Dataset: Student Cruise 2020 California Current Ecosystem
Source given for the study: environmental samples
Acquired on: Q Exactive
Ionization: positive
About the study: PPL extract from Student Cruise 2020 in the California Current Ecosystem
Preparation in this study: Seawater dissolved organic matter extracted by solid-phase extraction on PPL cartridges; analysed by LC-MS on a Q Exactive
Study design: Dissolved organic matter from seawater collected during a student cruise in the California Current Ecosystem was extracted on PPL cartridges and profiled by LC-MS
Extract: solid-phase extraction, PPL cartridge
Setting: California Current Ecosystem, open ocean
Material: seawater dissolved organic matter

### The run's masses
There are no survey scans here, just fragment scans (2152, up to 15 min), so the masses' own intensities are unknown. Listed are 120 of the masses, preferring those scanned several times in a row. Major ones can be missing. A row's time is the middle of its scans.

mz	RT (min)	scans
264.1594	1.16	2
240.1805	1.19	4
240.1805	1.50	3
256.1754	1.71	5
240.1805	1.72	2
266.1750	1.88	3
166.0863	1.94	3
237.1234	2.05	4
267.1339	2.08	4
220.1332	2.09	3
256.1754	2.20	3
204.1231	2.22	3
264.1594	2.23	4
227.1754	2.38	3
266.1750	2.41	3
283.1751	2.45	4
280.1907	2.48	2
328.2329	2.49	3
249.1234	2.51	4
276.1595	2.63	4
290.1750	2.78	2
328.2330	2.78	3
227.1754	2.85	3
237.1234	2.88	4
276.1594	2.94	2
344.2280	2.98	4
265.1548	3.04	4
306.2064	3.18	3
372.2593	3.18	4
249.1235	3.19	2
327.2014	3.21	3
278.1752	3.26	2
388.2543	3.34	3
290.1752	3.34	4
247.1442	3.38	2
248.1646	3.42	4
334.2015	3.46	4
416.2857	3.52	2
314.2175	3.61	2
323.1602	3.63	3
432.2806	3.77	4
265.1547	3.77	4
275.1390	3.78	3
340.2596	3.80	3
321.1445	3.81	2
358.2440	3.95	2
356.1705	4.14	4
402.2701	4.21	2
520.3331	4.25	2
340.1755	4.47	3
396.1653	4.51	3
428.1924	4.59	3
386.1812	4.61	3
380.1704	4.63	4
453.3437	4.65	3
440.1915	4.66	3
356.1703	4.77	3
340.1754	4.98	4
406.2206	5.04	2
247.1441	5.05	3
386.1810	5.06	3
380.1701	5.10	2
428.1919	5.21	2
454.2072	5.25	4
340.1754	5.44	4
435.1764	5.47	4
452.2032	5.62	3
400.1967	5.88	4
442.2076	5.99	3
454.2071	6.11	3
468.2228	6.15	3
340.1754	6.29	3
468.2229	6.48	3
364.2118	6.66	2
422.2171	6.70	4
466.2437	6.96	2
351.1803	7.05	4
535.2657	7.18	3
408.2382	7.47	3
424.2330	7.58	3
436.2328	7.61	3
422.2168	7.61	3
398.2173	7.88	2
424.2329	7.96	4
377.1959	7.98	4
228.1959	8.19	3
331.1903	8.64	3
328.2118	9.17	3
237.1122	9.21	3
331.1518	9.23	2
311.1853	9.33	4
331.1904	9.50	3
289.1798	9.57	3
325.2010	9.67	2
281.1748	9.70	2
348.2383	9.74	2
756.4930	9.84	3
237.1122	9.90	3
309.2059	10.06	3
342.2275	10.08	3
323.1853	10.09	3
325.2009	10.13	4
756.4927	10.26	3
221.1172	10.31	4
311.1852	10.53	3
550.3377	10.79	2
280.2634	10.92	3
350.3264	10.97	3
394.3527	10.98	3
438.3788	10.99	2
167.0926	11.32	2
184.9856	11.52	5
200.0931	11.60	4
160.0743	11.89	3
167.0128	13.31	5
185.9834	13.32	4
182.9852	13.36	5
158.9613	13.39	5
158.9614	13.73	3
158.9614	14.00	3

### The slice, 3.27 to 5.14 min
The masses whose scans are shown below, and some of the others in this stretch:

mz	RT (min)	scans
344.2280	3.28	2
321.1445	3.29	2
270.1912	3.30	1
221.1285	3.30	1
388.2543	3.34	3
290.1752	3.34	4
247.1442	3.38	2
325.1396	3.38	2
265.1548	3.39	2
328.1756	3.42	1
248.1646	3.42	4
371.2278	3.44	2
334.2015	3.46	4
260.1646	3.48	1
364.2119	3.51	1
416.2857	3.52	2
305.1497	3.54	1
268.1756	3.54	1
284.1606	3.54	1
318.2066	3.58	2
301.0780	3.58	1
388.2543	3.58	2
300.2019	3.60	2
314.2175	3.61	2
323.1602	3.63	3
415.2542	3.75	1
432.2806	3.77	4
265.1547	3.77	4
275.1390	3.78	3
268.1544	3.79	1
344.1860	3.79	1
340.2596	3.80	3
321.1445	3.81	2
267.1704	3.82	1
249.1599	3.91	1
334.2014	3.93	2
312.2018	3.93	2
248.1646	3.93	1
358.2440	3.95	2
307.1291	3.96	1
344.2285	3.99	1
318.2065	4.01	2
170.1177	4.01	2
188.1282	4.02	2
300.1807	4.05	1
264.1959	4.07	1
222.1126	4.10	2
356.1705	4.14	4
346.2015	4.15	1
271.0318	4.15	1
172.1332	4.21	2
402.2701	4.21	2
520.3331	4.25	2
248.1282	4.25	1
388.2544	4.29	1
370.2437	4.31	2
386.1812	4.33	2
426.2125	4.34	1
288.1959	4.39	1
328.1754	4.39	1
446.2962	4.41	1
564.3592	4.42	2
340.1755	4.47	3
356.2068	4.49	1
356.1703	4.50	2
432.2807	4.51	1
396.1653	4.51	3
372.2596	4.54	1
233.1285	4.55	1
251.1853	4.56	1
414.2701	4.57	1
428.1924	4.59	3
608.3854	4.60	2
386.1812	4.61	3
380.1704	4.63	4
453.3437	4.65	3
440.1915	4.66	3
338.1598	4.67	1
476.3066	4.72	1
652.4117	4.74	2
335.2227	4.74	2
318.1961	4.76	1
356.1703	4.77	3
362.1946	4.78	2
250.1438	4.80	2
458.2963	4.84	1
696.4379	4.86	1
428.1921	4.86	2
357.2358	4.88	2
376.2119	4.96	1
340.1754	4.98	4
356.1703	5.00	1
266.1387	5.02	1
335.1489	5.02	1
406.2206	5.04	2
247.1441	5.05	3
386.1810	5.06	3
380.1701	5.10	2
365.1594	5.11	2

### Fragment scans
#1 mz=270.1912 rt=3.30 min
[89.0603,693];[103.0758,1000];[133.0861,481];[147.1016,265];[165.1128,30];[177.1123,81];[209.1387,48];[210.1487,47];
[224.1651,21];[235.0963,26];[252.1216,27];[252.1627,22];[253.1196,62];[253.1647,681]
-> Best structure, with high confidence: 2,5,8,11,14-Pentaoxahexadecan-16-ol, COCCOCCOCCOCCOCCO (C11H24O6, [M+NH4]+). Confidence 0.95. Class: Organooxygen compounds.
Peaks:
  253.1647 C11H25O6+ (NH3 lost)
  209.1387 C9H21O5+ (C2H7NO lost)
  177.1123 C8H17O4+
  147.1016 C7H15O3+ from *CCOCCOCCOC
  133.0861 C6H13O3+
  103.0758 C5H11O2+ from *CCOCCOC
  89.0603 C4H9O2+
Structure candidates for C11H24O6 [M+NH4]+, most likely first:
  2,5,8,11,14-Pentaoxahexadecan-16-ol, COCCOCCOCCOCCOCCO (95%)
  other (5%)

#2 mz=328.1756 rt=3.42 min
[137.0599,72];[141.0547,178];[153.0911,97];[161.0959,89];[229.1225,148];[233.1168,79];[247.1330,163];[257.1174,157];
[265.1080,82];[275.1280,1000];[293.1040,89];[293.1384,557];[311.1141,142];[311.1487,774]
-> C16H26NO6+; most likely C16H22O6 as [M+NH4]+. No structure assigned. Confidence 0.99.
Peaks:
  275.1280 C16H19O4+ (2 H2O + NH3 lost)
  265.1080 C14H17O5+
  257.1174 C16H17O3+
  247.1330 C15H19O3+
  229.1225 C15H17O2+
  161.0959 C11H13O+ (C5H13NO5 lost)
  153.0911 C9H13O2+ (C7H13NO4 lost)
  141.0547 C7H9O3+ (C9H17NO3 lost)
  137.0599 C8H9O2+ (C8H17NO4 lost)

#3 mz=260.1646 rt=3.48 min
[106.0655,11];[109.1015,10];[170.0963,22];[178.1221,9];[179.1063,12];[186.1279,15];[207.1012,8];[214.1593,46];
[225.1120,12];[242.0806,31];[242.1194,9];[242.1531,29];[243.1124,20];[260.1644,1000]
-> The ion is C16H22NO2+. Confidence 0.98.
Peaks:
  260.1644 precursor
  214.1593 C15H20N+ (CH2O2 lost)
  186.1279 C13H16N+ (C3H6O2 lost)
  179.1063 C11H15O2+ (C5H7N lost)
  170.0963 C12H12N+ (C4H10O2 lost)
  109.1015 C8H13+ (C8H9NO2 lost)
  106.0655 C7H8N+ (C9H14O2 lost)

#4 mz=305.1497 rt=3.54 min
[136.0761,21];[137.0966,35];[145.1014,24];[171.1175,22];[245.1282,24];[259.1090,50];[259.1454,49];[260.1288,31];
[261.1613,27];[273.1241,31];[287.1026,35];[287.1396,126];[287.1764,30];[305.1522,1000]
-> Best ion formula, uncertain: C16H21N2O4+. Confidence 0.80.
Peaks:
  305.1522 precursor
  287.1396 C16H19N2O3+ (H2O lost)
  273.1241 C15H17N2O3+ (CH4O lost)
  261.1613 C15H21N2O2+ (CO2 lost)
  260.1288 C15H18NO3+ (CH3NO lost)
  259.1454 C15H19N2O2+ (CH2O2 lost)
  259.1090 C14H15N2O3+ (C2H6O lost)
  171.1175 C13H15+ (C3H6N2O4 lost)
  145.1014 C11H13+ (C5H8N2O4 lost)
  137.0966 C9H13O+ (C7H8N2O3 lost)
  136.0761 C8H10NO+ (C8H11NO3 lost)

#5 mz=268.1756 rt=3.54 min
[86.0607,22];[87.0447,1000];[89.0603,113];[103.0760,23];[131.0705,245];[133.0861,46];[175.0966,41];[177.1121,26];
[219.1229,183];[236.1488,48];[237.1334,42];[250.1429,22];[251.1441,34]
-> C11H26NO6+; most likely C11H22O6 as [M+NH4]+. No structure assigned. Confidence 0.98.
Peaks:
  237.1334 C10H21O6+ (CH5N lost)
  219.1229 C10H19O5+
  175.0966 C8H15O4+
  133.0861 C6H13O3+ (C5H13NO3 lost)
  131.0705 C6H11O3+
  89.0603 C4H9O2+ (C7H17NO4 lost)
  87.0447 C4H7O2+
Structure candidates for C11H22O6 [M+NH4]+, most likely first:
  methyl 3-[2-[2-(2-methoxyethoxy)ethoxy]ethoxy]propanoate, COCCOCCOCCOCCC(=O)OC (12%)
  other (88%)

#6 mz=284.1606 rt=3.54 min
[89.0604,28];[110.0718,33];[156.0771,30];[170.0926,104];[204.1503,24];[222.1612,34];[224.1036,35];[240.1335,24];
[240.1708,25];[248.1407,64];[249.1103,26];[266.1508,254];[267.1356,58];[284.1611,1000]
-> Best ion formula, uncertain: C13H22N3O4+. Confidence 0.85.
Peaks:
  284.1611 precursor
  267.1356 C13H19N2O4+ (NH3 lost)
  266.1508 C13H20N3O3+ (H2O lost)
  248.1407 C13H18N3O2+ (2 H2O lost)
  240.1708 C12H22N3O2+ (CO2 lost)
  224.1036 C10H14N3O3+ (C3H8O lost)
  222.1612 C12H20N3O+ (CH2O3 lost)
  204.1503 C12H18N3+ (CH4O4 lost)
  170.0926 C7H12N3O2+ (C6H10O2 lost)
  156.0771 C6H10N3O2+ (C7H12O2 lost)
  110.0718 C5H8N3+ (C8H14O4 lost)
  89.0604 C4H9O2+ (C9H13N3O2 lost)

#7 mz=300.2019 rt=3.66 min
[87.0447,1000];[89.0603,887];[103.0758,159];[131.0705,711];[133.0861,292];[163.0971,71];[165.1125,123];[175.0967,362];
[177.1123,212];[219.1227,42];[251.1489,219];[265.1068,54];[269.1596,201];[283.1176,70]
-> C12H30NO7+; most likely C12H26O7 as [M+NH4]+. No structure assigned. Confidence 0.97. Class: Organooxygen compounds.
Peaks:
  269.1596 C11H25O7+ (CH5N lost)
  251.1489 C11H23O6+
  219.1227 C10H19O5+
  165.1125 C7H17O4+ (C5H13NO3 lost)
  163.0971 C7H15O4+
  133.0861 C6H13O3+
  131.0705 C6H11O3+
  103.0758 C5H11O2+
  89.0603 C4H9O2+
  87.0447 C4H7O2+
Structure candidates for C12H26O7 [M+NH4]+, most likely first:
  COC(COCCOCCOCCOCCO)OC (27%)
  other (73%)

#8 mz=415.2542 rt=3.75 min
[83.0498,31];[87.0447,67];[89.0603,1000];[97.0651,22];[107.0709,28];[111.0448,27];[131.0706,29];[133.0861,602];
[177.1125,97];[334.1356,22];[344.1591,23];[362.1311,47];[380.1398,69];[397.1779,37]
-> [M+H]+ of C18H38O10, probably Nonaethylene glycol, OCCOCCOCCOCCOCCOCCOCCOCCOCCO. Confidence 0.89. Class: Organooxygen compounds.
Peaks:
  177.1125 C8H17O4+ from *CCOCCOCCOCCO
  133.0861 C6H13O3+ from *CCOCCOCCO
  89.0603 C4H9O2+ from *CCOCCO
  87.0447 C4H7O2+
Structure candidates for C18H38O10 [M+H]+, most likely first:
  Nonaethylene glycol, OCCOCCOCCOCCOCCOCCOCCOCCOCCO (89%)
  other (11%)

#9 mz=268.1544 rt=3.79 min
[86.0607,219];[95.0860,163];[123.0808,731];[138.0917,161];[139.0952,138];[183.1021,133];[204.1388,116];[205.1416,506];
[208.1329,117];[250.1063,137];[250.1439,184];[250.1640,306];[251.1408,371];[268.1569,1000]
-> Best ion formula, uncertain: C14H22NO4+. Confidence 0.82.
Peaks:
  268.1569 precursor
  250.1439 C14H20NO3+ (H2O lost)
  204.1388 C13H18NO+ (CH2O2 + H2O lost)
  183.1021 C10H15O3+ (C4H7NO lost)
  138.0917 C8H12NO+ (C6H10O3 lost)
  123.0808 C8H11O+ (C6H11NO3 lost)
  95.0860 C7H11+ (C7H11NO4 lost)
  86.0607 C4H8NO+ (C10H14O3 lost)

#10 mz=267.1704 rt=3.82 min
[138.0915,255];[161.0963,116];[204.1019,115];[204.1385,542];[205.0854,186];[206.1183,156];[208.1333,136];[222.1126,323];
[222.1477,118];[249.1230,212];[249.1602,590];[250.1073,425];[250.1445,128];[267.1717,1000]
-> The ion is C14H23N2O3+. Confidence 1.00.
Peaks:
  267.1717 precursor
  250.1445 C14H20NO3+ (NH3 lost)
  249.1602 C14H21N2O2+ (H2O lost)
  222.1126 C12H16NO3+ (C2H7N lost)
  208.1333 C12H18NO2+ (C2H5NO lost)
  206.1183 C12H16NO2+ (C2H7NO lost)
  204.1385 C13H18NO+ (CH5NO2 lost)
  204.1019 C12H14NO2+
  161.0963 C11H13O+ (C3H10N2O2 lost)
  138.0915 C8H12NO+ (C6H11NO2 lost)

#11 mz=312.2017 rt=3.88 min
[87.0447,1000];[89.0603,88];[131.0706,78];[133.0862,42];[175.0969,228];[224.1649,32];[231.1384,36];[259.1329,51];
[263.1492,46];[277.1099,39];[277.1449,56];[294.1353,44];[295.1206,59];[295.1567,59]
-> C13H30NO7+; most likely C13H26O7 as [M+NH4]+. No structure assigned. Confidence 0.95. Class: Organooxygen compounds.
Peaks:
  263.1492 C12H23O6+
  133.0862 C6H13O3+ (C7H17NO4 lost)
  131.0706 C6H11O3+
  89.0603 C4H9O2+
  87.0447 C4H7O2+
Structure candidates for C13H26O7 [M+NH4]+, most likely first:
  COCCOCCOCCOCCOCCOC(C)=O (18%)
  2-methoxy-1,4,7,10,13,16-hexaoxacyclooctadecane, COC1COCCOCCOCCOCCOCCO1 (7%)
  COCCOCCOCCOCCOCCOCC=O (3%)
  other (72%)

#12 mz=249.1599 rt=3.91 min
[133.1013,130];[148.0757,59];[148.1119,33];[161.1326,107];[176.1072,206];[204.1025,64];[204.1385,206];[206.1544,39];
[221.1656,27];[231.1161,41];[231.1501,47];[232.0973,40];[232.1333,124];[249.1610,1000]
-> The ion is C14H21N2O2+. Confidence 1.00.
Peaks:
  249.1610 precursor
  232.1333 C14H18NO2+ (NH3 lost)
  231.1501 C14H19N2O+ (H2O lost)
  221.1656 C13H21N2O+ (CO lost)
  206.1544 C13H20NO+ (HNCO lost)
  204.1385 C13H18NO+ (CH3NO lost)
  204.1025 C12H14NO2+ (C2H7N lost)
  176.1072 C11H14NO+ (C3H7NO lost)
  161.1326 C12H17+ (C2H4N2O2 lost)
  148.1119 C10H14N+ (C4H7NO2 lost)
  148.0757 C9H10NO+ (C5H11NO lost)
  133.1013 C10H13+ (C4H8N2O2 lost)

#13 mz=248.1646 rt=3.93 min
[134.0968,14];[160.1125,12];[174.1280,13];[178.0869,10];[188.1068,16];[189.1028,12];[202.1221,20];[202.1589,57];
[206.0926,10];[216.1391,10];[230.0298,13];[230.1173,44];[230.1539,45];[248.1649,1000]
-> The ion is C15H22NO2+. Confidence 0.99.
Peaks:
  248.1649 precursor
  230.1539 C15H20NO+ (H2O lost)
  216.1391 C14H18NO+ (CH4O lost)
  202.1589 C14H20N+ (CH2O2 lost)
  188.1068 C12H14NO+ (C3H8O lost)
  178.0869 C10H12NO2+ (C5H10 lost)
  174.1280 C12H16N+ (C3H6O2 lost)
  160.1125 C11H14N+ (C4H8O2 lost)
  134.0968 C9H12N+ (C6H10O2 lost)

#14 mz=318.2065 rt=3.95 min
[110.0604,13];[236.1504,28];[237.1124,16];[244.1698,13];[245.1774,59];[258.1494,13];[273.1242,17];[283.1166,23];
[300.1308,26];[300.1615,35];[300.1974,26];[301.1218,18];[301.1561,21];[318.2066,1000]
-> The ion is C19H28NO3+. Confidence 0.97.
Peaks:
  318.2066 precursor
  300.1974 C19H26NO2+ (H2O lost)
  258.1494 C16H20NO2+ (C3H8O lost)
  245.1774 C16H23NO+•
  244.1698 C16H22NO+ (C3H6O2 lost)
  110.0604 C6H8NO+

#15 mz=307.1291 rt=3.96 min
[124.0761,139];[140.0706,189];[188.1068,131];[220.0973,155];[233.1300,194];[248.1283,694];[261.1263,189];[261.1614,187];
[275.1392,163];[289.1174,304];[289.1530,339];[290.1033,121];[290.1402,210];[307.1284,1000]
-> Best ion formula, uncertain: C15H19N2O5+. Confidence 0.83.
Peaks:
  307.1284 precursor
  290.1033 C15H16NO5+ (NH3 lost)
  248.1283 C14H18NO3+ (CHNO2 lost)
  233.1300 C13H17N2O2+ (C2H2O3 lost)
  220.0973 C12H14NO3+ (C3H5NO2 lost)
  188.1068 C12H14NO+ (C3H5NO4 lost)
  140.0706 C7H10NO2+ (C8H9NO3 lost)
  124.0761 C7H10NO+ (C8H9NO4 lost)

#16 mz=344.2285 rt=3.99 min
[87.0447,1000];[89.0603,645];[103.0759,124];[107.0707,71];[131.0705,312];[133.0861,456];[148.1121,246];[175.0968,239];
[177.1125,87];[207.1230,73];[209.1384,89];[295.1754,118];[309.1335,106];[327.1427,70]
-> The ion is C14H34NO8+. Confidence 0.97. Class: Organooxygen compounds.
Peaks:
  295.1754 C13H27O7+
  209.1384 C9H21O5+ (C5H13NO3 lost)
  177.1125 C8H17O4+
  175.0968 C8H15O4+
  133.0861 C6H13O3+
  131.0705 C6H11O3+
  107.0707 C4H11O3+
  103.0759 C5H11O2+
  89.0603 C4H9O2+
  87.0447 C4H7O2+

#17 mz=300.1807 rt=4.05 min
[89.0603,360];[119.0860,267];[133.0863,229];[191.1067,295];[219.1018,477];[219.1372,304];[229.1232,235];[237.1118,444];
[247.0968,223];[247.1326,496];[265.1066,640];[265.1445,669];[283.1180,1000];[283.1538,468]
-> C15H26NO5+; most likely C15H22O5 as [M+NH4]+. No structure assigned. Confidence 0.75.
Peaks:
  265.1445 C15H21O4+ (H2O + NH3 lost)
  229.1232 C15H17O2+
  219.1018 C13H15O3+
  191.1067 C12H15O2+
  133.0863 C6H13O3+ (C9H13NO2 lost)
  119.0860 C9H11+ (C6H15NO5 lost)
  89.0603 C4H9O2+

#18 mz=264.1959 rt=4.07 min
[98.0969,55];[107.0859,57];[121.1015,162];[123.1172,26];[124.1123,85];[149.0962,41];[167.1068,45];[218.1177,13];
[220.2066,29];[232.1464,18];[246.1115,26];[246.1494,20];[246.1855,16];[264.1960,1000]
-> The ion is C16H26NO2+. Confidence 1.00.
Peaks:
  264.1960 precursor
  246.1855 C16H24NO+ (H2O lost)
  232.1464 C15H20O2+•
  220.2066 C15H26N+ (CO2 lost)
  167.1068 C10H15O2+ (C6H11N lost)
  149.0962 C10H13O+ (C6H13NO lost)
  124.1123 C8H14N+ (C8H12O2 lost)
  123.1172 C9H15+ (C7H11NO2 lost)
  121.1015 C9H13+ (C7H13NO2 lost)
  107.0859 C8H11+ (C8H15NO2 lost)
  98.0969 C6H12N+ (C10H14O2 lost)

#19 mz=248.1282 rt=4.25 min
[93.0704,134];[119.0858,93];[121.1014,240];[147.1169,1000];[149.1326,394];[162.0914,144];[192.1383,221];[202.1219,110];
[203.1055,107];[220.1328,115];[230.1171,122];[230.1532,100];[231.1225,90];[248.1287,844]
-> The ion is C14H18NO3+. Confidence 1.00.
Peaks:
  248.1287 precursor
  192.1383 C12H18NO+ (C2O2 lost)
  162.0914 C10H12NO+ (C4H6O2 lost)
  149.1326 C11H17+ (C3HNO3 lost)
  147.1169 C11H15+ (C3H3NO3 lost)
  121.1014 C9H13+ (C5H5NO3 lost)
  119.0858 C9H11+ (C5H7NO3 lost)
  93.0704 C7H9+ (C7H9NO3 lost)

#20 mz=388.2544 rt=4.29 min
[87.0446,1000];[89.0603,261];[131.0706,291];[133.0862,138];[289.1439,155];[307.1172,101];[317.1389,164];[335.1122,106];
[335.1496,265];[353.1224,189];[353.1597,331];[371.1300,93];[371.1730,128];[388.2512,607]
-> [M+NH4]+ of C16H34O9, probably Octaethylene glycol, OCCOCCOCCOCCOCCOCCOCCOCCO. Confidence 0.80.
Peaks:
  388.2512 precursor
  133.0862 C6H13O3+ from *CCOCCOCCO
  131.0706 C6H11O3+
  89.0603 C4H9O2+ from *CCOCCO
  87.0446 C4H7O2+
Structure candidates for C16H34O9 [M+NH4]+, most likely first:
  Octaethylene glycol, OCCOCCOCCOCCOCCOCCOCCOCCO (80%)
  other (20%)

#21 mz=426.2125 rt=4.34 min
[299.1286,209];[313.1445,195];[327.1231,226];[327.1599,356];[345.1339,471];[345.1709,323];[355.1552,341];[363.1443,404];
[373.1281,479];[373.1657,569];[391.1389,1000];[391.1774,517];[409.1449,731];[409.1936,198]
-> C21H32NO8+; most likely C21H28O8 as [M+NH4]+. No structure assigned. Confidence 0.93.
Peaks:
  391.1774 C21H27O7+ (H2O + NH3 lost)
  373.1657 C21H25O6+ (2 H2O + NH3 lost)
  363.1443 C19H23O7+
  355.1552 C21H23O5+
  345.1709 C20H25O5+
  345.1339 C19H21O6+
  327.1599 C20H23O4+
  327.1231 C19H19O5+
  313.1445 C19H21O4+
  299.1286 C18H19O4+

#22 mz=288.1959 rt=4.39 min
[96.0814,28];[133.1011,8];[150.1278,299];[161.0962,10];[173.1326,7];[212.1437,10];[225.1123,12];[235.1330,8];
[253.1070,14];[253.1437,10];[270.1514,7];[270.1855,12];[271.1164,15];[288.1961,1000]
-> The ion is C18H26NO2+. Confidence 0.98.
Peaks:
  288.1961 precursor
  150.1278 C10H16N+ (C8H10O2 lost)
  96.0814 C6H10N+ (C12H16O2 lost)

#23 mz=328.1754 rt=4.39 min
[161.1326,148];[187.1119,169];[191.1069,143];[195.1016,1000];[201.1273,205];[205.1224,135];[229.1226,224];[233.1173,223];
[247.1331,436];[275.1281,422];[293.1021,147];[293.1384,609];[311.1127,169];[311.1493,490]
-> C16H26NO6+; most likely C16H22O6 as [M+NH4]+. No structure assigned. Confidence 1.00.
Peaks:
  311.1493 C16H23O6+ (NH3 lost)
  293.1384 C16H21O5+ (H2O + NH3 lost)
  275.1281 C16H19O4+ (2 H2O + NH3 lost)
  247.1331 C15H19O3+
  233.1173 C14H17O3+
  229.1226 C15H17O2+
  205.1224 C13H17O2+ (C3H9NO4 lost)
  201.1273 C14H17O+
  195.1016 C11H15O3+ (C5H11NO3 lost)
  191.1069 C12H15O2+ (C4H11NO4 lost)
  187.1119 C13H15O+
  161.1326 C12H17+ (C4H9NO6 lost)

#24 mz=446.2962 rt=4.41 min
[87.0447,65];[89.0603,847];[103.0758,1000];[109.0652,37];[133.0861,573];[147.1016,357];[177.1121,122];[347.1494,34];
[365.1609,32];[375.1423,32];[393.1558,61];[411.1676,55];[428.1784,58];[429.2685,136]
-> C19H44NO10+; most likely C19H40O10 as [M+NH4]+. No structure assigned. Confidence 0.95. Class: Organooxygen compounds.
Peaks:
  177.1121 C8H17O4+
  147.1016 C7H15O3+
  133.0861 C6H13O3+
  103.0758 C5H11O2+
  89.0603 C4H9O2+
  87.0447 C4H7O2+
Structure candidates for C19H40O10 [M+NH4]+, most likely first:
  nonaethylene glycol monomethyl ether, COCCOCCOCCOCCOCCOCCOCCOCCOCCO (50%)
  other (50%)

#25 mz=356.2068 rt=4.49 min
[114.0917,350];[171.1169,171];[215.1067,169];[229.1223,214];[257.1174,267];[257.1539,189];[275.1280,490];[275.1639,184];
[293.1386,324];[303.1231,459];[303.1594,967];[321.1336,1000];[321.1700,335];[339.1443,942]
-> The ion is C18H30NO6+. Confidence 1.00.
Peaks:
  321.1700 C18H25O5+ (H2O + NH3 lost)
  303.1594 C18H23O4+ (2 H2O + NH3 lost)
  293.1386 C16H21O5+
  275.1280 C16H19O4+
  257.1539 C17H21O2+
  257.1174 C16H17O3+
  229.1223 C15H17O2+
  171.1169 C13H15+

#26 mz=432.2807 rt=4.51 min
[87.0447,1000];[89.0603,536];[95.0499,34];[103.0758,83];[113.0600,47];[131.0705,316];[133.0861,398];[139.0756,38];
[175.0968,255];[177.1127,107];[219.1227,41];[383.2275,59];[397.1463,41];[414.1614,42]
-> [M+NH4]+ of C18H38O10, probably Nonaethylene glycol, OCCOCCOCCOCCOCCOCCOCCOCCOCCO. Confidence 0.75. Class: Organooxygen compounds.
Peaks:
  219.1227 C10H19O5+
  177.1127 C8H17O4+ from *CCOCCOCCOCCO
  175.0968 C8H15O4+
  133.0861 C6H13O3+ from *CCOCCOCCO
  131.0705 C6H11O3+
  113.0600 C6H9O2+
  103.0758 C5H11O2+
  89.0603 C4H9O2+ from *CCOCCO
  87.0447 C4H7O2+
Structure candidates for C18H38O10 [M+NH4]+, most likely first:
  Nonaethylene glycol, OCCOCCOCCOCCOCCOCCOCCOCCOCCO (75%)
  other (25%)

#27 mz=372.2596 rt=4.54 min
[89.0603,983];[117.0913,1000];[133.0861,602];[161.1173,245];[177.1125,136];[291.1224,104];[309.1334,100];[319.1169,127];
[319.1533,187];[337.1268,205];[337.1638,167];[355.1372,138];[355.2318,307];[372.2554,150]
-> C16H38NO8+; most likely C16H34O8 as [M+NH4]+. No structure assigned. Confidence 0.98. Class: Organooxygen compounds.
Peaks:
  177.1125 C8H17O4+
  161.1173 C8H17O3+
  133.0861 C6H13O3+
  117.0913 C6H13O2+
  89.0603 C4H9O2+
Structure candidates for C16H34O8 [M+NH4]+, most likely first:
  CCOCCOCCOCCOCCOCCOCCOCCO (44%)
  other (56%)

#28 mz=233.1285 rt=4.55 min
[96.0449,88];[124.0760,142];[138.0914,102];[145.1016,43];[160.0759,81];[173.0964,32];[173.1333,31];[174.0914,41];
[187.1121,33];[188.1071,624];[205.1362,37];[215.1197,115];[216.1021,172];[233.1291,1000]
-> The ion is C13H17N2O2+. Confidence 1.00.
Peaks:
  233.1291 precursor
  216.1021 C13H14NO2+ (NH3 lost)
  215.1197 C13H15N2O+ (H2O lost)
  188.1071 C12H14NO+ (CH3NO lost)
  174.0914 C11H12NO+ (C2H5NO lost)
  173.0964 C12H13O+ (CH4N2O lost)
  160.0759 C10H10NO+ (C3H7NO lost)
  145.1016 C11H13+ (C2H4N2O2 lost)
  138.0914 C8H12NO+ (C5H5NO lost)
  124.0760 C7H10NO+ (C6H7NO lost)
  96.0449 C5H6NO+ (C8H11NO lost)

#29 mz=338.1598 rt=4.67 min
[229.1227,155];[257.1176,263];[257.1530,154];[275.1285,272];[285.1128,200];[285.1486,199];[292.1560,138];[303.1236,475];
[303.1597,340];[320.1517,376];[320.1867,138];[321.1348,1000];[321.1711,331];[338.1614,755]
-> C17H24NO6+; most likely C17H20O6 as [M+NH4]+. No structure assigned. Confidence 0.89.
Peaks:
  338.1614 precursor
  321.1348 C17H21O6+ (NH3 lost)
  303.1236 C17H19O5+ (H2O + NH3 lost)
  292.1560 C16H22NO4+ (CH2O2 lost)
  285.1128 C17H17O4+ (2 H2O + NH3 lost)
  275.1285 C16H19O4+ (CH5NO2 lost)
  257.1176 C16H17O3+
  229.1227 C15H17O2+ (C2H7NO4 lost)

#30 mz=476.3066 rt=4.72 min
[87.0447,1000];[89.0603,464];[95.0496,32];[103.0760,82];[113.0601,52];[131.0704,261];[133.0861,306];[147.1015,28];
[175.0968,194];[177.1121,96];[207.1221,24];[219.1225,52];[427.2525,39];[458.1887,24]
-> [M+NH4]+ of C20H42O11, probably decaethylene glycol, OCCOCCOCCOCCOCCOCCOCCOCCOCCOCCO. Confidence 0.71. Class: Organooxygen compounds.
Peaks:
  177.1121 C8H17O4+ from *CCOCCOCCOCCO
  175.0968 C8H15O4+
  133.0861 C6H13O3+ from *CCOCCOCCO
  131.0704 C6H11O3+
  113.0601 C6H9O2+
  103.0760 C5H11O2+
  89.0603 C4H9O2+ from *CCOCCO
  87.0447 C4H7O2+
Structure candidates for C20H42O11 [M+NH4]+, most likely first:
  decaethylene glycol, OCCOCCOCCOCCOCCOCCOCCOCCOCCOCCO (71%)
  COC(COCCOCCOCCOCCOCCOCCOCCOCCO)OC (3%)
  other (26%)

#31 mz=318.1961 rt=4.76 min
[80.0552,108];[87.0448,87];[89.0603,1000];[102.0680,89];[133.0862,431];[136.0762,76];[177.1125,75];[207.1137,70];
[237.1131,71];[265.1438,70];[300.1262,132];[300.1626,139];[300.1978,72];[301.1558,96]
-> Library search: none. No confident formula. By mass alone: 89.0603 C4H9O2+, 87.0448 C4H7O2+. Often a marker: 89.0603 (polyethylene glycol unit); isomers are possible.

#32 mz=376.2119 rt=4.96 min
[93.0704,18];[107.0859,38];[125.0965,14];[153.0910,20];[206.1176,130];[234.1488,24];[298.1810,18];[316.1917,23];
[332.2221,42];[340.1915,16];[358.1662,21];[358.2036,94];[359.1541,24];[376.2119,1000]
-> The ion is C21H30NO5+. Confidence 1.00.
Peaks:
  376.2119 precursor
  358.2036 C21H28NO4+ (H2O lost)
  340.1915 C21H26NO3+ (2 H2O lost)
  332.2221 C20H30NO3+ (CO2 lost)
  316.1917 C19H26NO3+ (C2H4O2 lost)
  298.1810 C19H24NO2+ (C2H6O3 lost)
  234.1488 C14H20NO2+ (C7H10O3 lost)
  206.1176 C12H16NO2+ (C9H14O3 lost)
  153.0910 C9H13O2+
  125.0965 C8H13O+
  107.0859 C8H11+
  93.0704 C7H9+

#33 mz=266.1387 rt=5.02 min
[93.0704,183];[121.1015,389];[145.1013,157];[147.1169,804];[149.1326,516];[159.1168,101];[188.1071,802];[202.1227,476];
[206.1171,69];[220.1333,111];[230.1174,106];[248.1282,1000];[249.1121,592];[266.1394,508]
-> The ion is C14H20NO4+. Confidence 0.99.
Peaks:
  266.1394 precursor
  248.1282 C14H18NO3+ (H2O lost)
  220.1333 C13H18NO2+ (CH2O2 lost)
  202.1227 C13H16NO+ (CH2O2 + H2O lost)
  188.1071 C12H14NO+ (C2H6O3 lost)
  159.1168 C12H15+ (C2H5NO4 lost)
  149.1326 C11H17+ (C3H3NO4 lost)
  147.1169 C11H15+ (C3H5NO4 lost)
  145.1013 C11H13+ (C3H7NO4 lost)
  121.1015 C9H13+ (C5H7NO4 lost)
  93.0704 C7H9+ (C7H11NO4 lost)

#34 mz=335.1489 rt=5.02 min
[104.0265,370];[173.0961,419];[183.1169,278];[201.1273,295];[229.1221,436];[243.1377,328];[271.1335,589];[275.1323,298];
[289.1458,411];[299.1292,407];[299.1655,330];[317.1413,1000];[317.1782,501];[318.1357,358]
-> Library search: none. No confident formula. Neutral losses: 2 H2O to 299.1292, CH2O2 + H2O to 271.1335, C6H10O5 to 173.0961.

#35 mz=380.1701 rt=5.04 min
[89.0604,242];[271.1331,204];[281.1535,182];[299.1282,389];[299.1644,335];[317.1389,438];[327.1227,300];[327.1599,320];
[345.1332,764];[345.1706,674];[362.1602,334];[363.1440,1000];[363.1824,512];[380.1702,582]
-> The ion is C19H26NO7+.

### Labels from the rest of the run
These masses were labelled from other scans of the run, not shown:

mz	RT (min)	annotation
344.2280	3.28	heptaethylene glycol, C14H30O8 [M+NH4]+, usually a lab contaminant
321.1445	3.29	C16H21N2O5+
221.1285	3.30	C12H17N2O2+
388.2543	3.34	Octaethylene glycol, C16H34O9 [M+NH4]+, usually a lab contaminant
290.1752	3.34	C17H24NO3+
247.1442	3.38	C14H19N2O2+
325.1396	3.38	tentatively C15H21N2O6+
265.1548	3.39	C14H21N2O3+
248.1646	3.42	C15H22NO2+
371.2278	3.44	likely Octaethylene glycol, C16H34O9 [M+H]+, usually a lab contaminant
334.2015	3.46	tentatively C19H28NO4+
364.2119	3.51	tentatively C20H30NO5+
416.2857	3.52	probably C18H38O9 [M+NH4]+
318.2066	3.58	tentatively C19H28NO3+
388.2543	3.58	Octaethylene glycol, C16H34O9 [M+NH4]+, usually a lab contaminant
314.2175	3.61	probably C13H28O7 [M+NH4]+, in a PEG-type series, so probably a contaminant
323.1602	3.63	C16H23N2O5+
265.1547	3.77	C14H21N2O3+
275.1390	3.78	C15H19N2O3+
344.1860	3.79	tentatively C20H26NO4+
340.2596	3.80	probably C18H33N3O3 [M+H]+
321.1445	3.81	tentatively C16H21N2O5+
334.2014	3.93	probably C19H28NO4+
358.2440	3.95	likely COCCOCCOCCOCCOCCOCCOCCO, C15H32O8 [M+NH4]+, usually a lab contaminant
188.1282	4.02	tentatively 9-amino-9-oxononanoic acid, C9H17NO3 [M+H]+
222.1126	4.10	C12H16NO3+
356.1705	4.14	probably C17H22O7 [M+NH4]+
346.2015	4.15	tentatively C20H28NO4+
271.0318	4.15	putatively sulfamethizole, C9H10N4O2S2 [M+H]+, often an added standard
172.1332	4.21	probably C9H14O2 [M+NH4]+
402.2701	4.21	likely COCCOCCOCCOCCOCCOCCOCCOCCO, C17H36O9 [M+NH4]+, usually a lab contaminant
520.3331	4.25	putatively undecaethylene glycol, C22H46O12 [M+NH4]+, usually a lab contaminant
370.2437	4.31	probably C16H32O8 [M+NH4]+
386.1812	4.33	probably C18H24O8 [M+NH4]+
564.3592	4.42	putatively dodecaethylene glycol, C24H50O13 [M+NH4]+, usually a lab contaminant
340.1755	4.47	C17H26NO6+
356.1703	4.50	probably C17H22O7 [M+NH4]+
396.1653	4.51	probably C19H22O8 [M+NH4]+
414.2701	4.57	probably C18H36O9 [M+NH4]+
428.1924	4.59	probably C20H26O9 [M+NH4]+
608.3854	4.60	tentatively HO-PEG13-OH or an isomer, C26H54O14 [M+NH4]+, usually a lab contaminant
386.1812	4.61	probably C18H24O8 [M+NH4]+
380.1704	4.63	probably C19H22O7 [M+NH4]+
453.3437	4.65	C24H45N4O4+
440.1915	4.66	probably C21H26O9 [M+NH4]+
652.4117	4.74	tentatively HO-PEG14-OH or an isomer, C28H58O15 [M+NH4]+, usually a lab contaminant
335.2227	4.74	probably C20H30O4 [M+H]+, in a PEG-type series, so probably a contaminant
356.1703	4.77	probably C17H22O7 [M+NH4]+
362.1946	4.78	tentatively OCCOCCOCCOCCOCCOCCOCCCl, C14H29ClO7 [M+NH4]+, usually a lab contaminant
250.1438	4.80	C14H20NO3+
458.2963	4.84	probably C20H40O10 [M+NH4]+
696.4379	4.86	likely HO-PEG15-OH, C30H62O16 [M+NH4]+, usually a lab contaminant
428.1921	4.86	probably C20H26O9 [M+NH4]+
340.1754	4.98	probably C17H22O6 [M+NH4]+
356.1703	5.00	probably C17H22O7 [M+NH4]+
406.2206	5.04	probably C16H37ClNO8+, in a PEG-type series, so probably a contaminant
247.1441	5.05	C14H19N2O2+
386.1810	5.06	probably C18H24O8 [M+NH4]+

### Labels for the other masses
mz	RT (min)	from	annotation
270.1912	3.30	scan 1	2,5,8,11,14-Pentaoxahexadecan-16-ol, C11H24O6 [M+NH4]+, usually a lab contaminant
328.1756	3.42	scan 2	probably C16H22O6 [M+NH4]+
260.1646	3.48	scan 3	C16H22NO2+
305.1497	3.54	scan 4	tentatively C16H21N2O4+
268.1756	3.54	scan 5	probably C11H22O6 [M+NH4]+
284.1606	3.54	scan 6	tentatively C13H22N3O4+
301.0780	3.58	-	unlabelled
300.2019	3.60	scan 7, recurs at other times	probably C12H26O7 [M+NH4]+ (perhaps background, or a peak's tail)
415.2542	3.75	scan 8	likely Nonaethylene glycol, C18H38O10 [M+H]+, usually a lab contaminant
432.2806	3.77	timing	probably [M+NH4]+ of the molecule that gives 415.2542 (likely Nonaethylene glycol), usually a lab contaminant
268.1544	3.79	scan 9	tentatively C14H22NO4+
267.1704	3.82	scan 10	C14H23N2O3+
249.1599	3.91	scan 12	C14H21N2O2+
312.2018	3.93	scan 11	probably C13H26O7 [M+NH4]+
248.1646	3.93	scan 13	C15H22NO2+
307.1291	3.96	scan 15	tentatively C15H19N2O5+
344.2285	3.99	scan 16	C14H34NO8+, in a PEG-type series, so probably a contaminant
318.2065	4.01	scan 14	C19H28NO3+
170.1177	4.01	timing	probably [M+H-H2O]+ of the molecule that gives 188.1282 (tentatively 9-amino-9-oxononanoic acid)
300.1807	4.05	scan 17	probably C15H22O5 [M+NH4]+
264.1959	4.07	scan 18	C16H26NO2+
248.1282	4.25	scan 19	C14H18NO3+
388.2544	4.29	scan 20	likely Octaethylene glycol, C16H34O9 [M+NH4]+, usually a lab contaminant
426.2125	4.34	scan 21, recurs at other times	probably C21H28O8 [M+NH4]+ (perhaps background, or a peak's tail)
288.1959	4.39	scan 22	C18H26NO2+
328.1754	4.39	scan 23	probably C16H22O6 [M+NH4]+
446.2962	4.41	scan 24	probably C19H40O10 [M+NH4]+, in a PEG-type series, so probably a contaminant
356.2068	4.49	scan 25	C18H30NO6+
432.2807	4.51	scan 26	likely Nonaethylene glycol, C18H38O10 [M+NH4]+, usually a lab contaminant
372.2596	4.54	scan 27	probably C16H34O8 [M+NH4]+
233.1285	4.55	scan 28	C13H17N2O2+
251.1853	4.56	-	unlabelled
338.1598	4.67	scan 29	probably C17H20O6 [M+NH4]+
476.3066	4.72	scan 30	likely decaethylene glycol, C20H42O11 [M+NH4]+, usually a lab contaminant
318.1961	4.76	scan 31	unlabelled
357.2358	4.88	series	likely a PEG-type polymer or detergent, in a series with steps of C2H4O
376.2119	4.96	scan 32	C21H30NO5+
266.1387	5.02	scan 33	C14H20NO4+
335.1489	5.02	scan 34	unlabelled
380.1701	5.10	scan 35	probably C19H26NO7+
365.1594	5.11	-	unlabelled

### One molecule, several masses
- At 3.75 min, 2 masses probably come from one molecule, likely Nonaethylene glycol (C18H38O10), usually a lab contaminant: 415.2542 [M+H]+ and 432.2806 [M+NH4]+.
- At 4.02 min, 2 masses probably come from one molecule, tentatively 9-amino-9-oxononanoic acid (C9H17NO3): 188.1282 [M+H]+ and 170.1177 [M+H-H2O]+.